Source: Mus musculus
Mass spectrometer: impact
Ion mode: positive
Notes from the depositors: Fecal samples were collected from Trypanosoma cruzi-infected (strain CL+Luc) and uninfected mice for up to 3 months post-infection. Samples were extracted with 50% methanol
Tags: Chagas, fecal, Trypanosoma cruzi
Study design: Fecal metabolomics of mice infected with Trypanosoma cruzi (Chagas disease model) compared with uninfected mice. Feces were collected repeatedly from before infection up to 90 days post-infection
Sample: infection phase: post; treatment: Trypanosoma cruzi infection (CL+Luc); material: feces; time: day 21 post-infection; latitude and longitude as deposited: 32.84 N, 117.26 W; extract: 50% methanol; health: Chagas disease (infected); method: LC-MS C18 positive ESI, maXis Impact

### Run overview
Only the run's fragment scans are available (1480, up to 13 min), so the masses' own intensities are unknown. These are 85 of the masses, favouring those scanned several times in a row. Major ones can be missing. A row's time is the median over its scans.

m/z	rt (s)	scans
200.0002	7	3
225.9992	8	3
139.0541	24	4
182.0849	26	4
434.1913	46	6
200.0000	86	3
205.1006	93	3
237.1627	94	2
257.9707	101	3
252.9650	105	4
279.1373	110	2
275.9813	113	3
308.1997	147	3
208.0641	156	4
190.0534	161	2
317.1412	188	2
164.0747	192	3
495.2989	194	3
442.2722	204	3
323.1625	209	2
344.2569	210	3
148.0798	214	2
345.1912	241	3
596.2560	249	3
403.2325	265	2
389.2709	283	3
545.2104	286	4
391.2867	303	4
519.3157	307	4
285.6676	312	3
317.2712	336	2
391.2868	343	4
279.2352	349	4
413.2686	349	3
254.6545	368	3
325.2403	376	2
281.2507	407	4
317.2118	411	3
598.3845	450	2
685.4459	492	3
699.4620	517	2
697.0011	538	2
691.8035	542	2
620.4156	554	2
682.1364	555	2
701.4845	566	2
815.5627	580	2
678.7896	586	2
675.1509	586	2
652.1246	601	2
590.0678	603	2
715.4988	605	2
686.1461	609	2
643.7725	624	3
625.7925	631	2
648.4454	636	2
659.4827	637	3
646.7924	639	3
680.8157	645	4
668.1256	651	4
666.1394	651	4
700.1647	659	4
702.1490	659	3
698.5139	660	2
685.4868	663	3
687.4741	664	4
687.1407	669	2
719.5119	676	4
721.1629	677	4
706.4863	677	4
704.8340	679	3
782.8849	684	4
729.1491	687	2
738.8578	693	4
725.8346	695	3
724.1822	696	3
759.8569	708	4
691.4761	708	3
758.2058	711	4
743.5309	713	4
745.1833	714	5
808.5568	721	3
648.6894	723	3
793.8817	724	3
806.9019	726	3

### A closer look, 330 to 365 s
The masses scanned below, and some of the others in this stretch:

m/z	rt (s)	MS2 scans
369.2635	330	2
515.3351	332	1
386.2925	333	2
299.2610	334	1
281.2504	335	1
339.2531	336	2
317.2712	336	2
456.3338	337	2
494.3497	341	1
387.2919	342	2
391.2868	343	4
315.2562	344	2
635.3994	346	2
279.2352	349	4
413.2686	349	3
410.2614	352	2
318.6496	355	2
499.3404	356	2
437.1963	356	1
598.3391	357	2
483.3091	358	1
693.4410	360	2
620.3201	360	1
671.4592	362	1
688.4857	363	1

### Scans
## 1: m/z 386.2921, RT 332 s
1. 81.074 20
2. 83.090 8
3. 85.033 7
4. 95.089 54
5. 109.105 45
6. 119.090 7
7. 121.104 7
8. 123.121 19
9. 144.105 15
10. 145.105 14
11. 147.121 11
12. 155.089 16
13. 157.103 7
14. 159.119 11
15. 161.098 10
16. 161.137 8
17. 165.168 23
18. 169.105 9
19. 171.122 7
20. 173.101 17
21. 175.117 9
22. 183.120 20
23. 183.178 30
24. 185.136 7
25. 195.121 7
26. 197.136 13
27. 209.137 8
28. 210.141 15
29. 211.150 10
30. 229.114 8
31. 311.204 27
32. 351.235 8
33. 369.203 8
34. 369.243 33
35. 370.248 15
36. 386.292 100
Composition C21H40NO5+; not identified further. This scan alone may not settle the call. Much of the strong signal is not assigned to this ion.

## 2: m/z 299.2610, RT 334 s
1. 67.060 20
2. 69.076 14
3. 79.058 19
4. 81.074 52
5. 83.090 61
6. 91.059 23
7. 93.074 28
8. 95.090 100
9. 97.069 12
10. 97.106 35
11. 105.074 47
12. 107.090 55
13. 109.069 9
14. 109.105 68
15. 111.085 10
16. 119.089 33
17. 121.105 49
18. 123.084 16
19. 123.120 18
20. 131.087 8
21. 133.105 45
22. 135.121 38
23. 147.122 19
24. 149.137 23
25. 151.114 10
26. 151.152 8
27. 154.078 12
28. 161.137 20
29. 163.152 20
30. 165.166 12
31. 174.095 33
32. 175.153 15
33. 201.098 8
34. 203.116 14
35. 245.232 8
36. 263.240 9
Ion formula probably C18H35O3+. Another ion of the same compound would help confirm this. Much of the strong signal is not assigned to this ion.

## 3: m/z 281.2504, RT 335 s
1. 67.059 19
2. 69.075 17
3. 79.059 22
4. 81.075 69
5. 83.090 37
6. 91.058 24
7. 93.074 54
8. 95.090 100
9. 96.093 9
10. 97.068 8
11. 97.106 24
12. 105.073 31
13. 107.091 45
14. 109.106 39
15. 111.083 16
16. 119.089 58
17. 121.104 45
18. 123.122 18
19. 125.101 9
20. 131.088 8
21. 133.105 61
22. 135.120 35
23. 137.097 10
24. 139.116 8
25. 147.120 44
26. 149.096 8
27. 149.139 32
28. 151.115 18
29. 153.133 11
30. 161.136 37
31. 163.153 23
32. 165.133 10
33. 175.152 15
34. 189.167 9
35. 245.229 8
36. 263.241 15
Composition C18H33O2+; not identified further. Much of the strong signal is not assigned to this ion.

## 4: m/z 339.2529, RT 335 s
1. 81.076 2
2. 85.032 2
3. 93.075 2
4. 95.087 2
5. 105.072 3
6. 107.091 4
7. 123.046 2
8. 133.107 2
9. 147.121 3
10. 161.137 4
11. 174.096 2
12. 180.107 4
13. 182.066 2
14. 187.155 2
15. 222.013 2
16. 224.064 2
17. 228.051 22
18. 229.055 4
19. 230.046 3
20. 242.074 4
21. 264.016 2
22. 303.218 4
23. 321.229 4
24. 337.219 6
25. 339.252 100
Composition C18H36NaO4+; not identified further. Another ion of the same compound would help confirm this.

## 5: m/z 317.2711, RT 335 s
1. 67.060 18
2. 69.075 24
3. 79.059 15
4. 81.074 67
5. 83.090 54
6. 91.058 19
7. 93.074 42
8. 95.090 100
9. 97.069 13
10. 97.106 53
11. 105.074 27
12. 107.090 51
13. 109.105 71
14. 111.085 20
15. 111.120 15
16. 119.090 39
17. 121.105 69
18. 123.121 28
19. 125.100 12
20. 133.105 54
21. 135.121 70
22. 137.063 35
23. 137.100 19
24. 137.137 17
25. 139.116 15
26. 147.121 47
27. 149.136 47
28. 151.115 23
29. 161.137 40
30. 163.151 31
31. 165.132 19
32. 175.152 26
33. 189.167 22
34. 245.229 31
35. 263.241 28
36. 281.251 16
Ion C18H37O4+, likely [M+H]+ of C18H36O4; structure open. Much of the strong signal is not assigned to this ion.

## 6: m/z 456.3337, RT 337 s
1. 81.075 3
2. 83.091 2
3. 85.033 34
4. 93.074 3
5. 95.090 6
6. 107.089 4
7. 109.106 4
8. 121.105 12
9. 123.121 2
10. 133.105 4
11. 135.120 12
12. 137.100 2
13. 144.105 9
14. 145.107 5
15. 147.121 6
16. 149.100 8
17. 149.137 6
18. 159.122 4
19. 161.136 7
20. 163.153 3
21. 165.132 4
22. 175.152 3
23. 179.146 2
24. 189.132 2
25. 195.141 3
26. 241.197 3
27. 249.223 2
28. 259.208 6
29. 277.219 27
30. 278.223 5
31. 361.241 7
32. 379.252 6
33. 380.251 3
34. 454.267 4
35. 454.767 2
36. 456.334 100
Ion formula probably C25H46NO6+. This scan alone may not settle the call.

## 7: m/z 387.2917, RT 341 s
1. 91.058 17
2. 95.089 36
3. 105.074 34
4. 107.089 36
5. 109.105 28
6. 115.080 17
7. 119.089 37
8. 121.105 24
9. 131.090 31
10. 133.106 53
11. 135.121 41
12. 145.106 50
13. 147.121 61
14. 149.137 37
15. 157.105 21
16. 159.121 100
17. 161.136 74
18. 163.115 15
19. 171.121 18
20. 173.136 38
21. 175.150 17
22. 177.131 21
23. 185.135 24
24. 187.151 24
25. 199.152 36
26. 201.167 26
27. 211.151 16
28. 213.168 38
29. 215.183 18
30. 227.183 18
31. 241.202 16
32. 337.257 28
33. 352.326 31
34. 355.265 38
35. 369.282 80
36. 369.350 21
Composition C25H39O3+; not identified further. This scan alone may not settle the call. Much of the strong signal is not assigned to this ion.

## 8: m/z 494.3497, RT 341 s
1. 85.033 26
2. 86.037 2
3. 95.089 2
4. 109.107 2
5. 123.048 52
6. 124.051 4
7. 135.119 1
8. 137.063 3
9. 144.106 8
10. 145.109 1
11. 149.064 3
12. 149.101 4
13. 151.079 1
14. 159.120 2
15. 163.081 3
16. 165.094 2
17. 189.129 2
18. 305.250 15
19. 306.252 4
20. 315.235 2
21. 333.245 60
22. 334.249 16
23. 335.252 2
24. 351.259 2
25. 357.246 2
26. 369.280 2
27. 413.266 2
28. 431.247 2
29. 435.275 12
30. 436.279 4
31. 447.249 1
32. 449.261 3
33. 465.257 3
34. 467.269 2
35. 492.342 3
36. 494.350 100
Ion formula probably C28H48NO6+. This scan alone may not settle the call.

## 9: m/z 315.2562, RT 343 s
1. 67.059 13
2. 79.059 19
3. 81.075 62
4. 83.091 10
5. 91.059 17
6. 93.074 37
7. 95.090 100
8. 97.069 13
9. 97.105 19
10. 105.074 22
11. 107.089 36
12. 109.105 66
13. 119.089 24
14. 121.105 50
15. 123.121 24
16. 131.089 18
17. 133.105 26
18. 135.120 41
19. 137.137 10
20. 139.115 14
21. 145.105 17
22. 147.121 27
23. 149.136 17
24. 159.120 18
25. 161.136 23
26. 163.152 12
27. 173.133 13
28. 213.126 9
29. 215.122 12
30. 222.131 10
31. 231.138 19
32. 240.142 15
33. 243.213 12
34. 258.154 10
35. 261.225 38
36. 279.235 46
Ion C18H35O4+, likely [M+H]+ of C18H34O4; structure open. Much of the strong signal is not assigned to this ion.

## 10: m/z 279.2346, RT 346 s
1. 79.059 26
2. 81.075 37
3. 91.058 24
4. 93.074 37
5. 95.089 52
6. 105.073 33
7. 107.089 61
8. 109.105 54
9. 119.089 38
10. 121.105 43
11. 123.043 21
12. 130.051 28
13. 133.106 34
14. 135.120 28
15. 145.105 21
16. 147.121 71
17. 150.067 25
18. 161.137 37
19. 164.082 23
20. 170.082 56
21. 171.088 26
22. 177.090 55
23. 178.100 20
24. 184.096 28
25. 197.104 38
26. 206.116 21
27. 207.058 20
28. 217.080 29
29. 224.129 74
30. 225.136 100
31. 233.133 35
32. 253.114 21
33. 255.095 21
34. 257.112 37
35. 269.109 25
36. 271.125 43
Comes out with scan 9, and the two masses fit one molecule, C18H34O4, as [M+H]+ there and [M+H-2H2O]+ here. The ion is then C18H31O2+.

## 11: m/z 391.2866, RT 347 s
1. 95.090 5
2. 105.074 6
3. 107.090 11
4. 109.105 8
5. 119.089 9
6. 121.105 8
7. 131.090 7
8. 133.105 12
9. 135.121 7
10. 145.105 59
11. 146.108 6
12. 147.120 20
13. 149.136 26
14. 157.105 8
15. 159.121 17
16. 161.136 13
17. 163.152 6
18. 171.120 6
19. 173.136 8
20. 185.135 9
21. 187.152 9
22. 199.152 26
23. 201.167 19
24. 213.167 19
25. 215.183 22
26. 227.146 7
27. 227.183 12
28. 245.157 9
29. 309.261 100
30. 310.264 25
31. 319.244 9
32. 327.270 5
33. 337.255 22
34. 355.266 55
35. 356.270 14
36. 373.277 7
Composition C24H39O4+; not identified further. This scan alone may not settle the call. Much of the strong signal is not assigned to this ion.

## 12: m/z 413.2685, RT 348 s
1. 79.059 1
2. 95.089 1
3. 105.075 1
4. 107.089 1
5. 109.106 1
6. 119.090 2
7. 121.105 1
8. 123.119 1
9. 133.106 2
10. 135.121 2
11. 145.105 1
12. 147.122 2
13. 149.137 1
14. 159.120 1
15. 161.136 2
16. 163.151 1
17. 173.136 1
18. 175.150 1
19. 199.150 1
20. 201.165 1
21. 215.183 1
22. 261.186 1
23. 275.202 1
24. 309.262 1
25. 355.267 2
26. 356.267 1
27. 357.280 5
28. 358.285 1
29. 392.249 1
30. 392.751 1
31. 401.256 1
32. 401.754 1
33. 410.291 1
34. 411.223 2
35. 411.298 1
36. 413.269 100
Ion C24H38NaO4+, likely [M+Na]+ of C24H38O4; structure open.

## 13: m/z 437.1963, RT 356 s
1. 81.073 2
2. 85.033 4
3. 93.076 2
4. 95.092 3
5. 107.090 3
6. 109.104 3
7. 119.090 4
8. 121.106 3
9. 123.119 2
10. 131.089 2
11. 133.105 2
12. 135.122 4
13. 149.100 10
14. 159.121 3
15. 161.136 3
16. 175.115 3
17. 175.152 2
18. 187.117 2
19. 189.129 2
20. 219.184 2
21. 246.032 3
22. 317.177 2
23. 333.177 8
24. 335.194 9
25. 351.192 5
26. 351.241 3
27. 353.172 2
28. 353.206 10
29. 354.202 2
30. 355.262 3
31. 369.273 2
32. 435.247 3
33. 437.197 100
Ion formula probably C24H30NaO6+. Another ion of the same compound would help confirm this.

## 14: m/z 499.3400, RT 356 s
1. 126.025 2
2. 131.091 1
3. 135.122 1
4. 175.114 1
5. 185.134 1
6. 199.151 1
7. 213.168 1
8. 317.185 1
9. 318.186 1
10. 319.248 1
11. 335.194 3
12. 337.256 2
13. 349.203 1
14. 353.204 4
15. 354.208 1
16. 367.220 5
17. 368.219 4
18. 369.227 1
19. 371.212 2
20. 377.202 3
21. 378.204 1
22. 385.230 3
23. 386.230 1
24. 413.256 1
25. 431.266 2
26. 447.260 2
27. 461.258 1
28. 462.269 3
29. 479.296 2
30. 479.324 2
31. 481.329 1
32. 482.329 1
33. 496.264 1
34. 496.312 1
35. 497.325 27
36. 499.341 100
Ion formula probably C29H48NaO5+. This scan alone may not settle the call.

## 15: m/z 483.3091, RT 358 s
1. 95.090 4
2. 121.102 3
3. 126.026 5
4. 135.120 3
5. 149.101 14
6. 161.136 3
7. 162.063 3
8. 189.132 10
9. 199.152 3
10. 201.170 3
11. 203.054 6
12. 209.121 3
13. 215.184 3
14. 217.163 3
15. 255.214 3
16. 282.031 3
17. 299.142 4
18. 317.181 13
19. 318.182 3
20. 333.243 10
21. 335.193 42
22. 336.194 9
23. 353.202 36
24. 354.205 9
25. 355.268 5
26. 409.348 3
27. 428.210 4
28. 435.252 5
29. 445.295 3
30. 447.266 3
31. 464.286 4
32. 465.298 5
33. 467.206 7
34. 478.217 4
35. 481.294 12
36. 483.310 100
Neutral losses: H2O to 465.298. Formula: undetermined. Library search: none.

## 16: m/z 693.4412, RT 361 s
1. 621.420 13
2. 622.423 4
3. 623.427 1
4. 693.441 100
Ion formula probably C33H66NaO13+. Another ion of the same compound would help confirm this.
Peaks: 621.420 C30H62NaO11+ (C3H4O2 lost); 693.441 precursor

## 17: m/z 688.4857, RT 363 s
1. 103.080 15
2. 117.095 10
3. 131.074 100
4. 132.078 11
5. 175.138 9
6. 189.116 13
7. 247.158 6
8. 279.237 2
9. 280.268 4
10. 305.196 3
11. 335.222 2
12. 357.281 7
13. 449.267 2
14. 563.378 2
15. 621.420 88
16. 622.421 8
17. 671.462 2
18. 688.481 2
Ion formula probably C33H70NO13+. This scan alone may not settle the call.

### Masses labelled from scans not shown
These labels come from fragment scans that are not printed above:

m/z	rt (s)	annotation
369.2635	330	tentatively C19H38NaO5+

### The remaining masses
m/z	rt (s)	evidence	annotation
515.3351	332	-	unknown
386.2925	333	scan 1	probably C21H40NO5+ (the spectrum may be mixed)
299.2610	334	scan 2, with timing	probably [M+H-H2O]+ of the molecule that gives 317.2712 (C18H36O4)
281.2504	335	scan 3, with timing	probably [M+H-2H2O]+ of the molecule that gives 317.2712 (C18H36O4)
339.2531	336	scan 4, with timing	probably [M+Na]+ of the molecule that gives 317.2712 (C18H36O4)
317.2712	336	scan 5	probably C18H36O4 [M+H]+ (the spectrum may be mixed)
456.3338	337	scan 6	tentatively C25H46NO6+
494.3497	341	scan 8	tentatively C28H48NO6+
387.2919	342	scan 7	probably C25H39O3+ (the spectrum may be mixed)
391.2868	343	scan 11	probably C24H39O4+ (the spectrum may be mixed)
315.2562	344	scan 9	probably C18H34O4 [M+H]+ (the spectrum may be mixed)
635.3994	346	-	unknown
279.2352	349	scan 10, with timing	probably [M+H-2H2O]+ of the molecule that gives 315.2562 (C18H34O4)
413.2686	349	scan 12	probably C24H38O4 [M+Na]+
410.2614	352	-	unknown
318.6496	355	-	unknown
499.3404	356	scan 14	tentatively C29H48NaO5+
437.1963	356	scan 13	tentatively C24H30NaO6+
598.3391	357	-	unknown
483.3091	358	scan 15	unknown
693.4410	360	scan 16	tentatively C33H66NaO13+
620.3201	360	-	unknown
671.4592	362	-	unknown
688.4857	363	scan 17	tentatively C33H70NO13+

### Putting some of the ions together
- At 336 s, 4 masses probably come from one molecule, C18H36O4: 317.2712 [M+H]+, 339.2531 [M+Na]+, 299.2610 [M+H-H2O]+ and 281.2504 [M+H-2H2O]+.
- At 344 s, 2 masses probably come from one molecule, C18H34O4: 315.2562 [M+H]+ and 279.2352 [M+H-2H2O]+.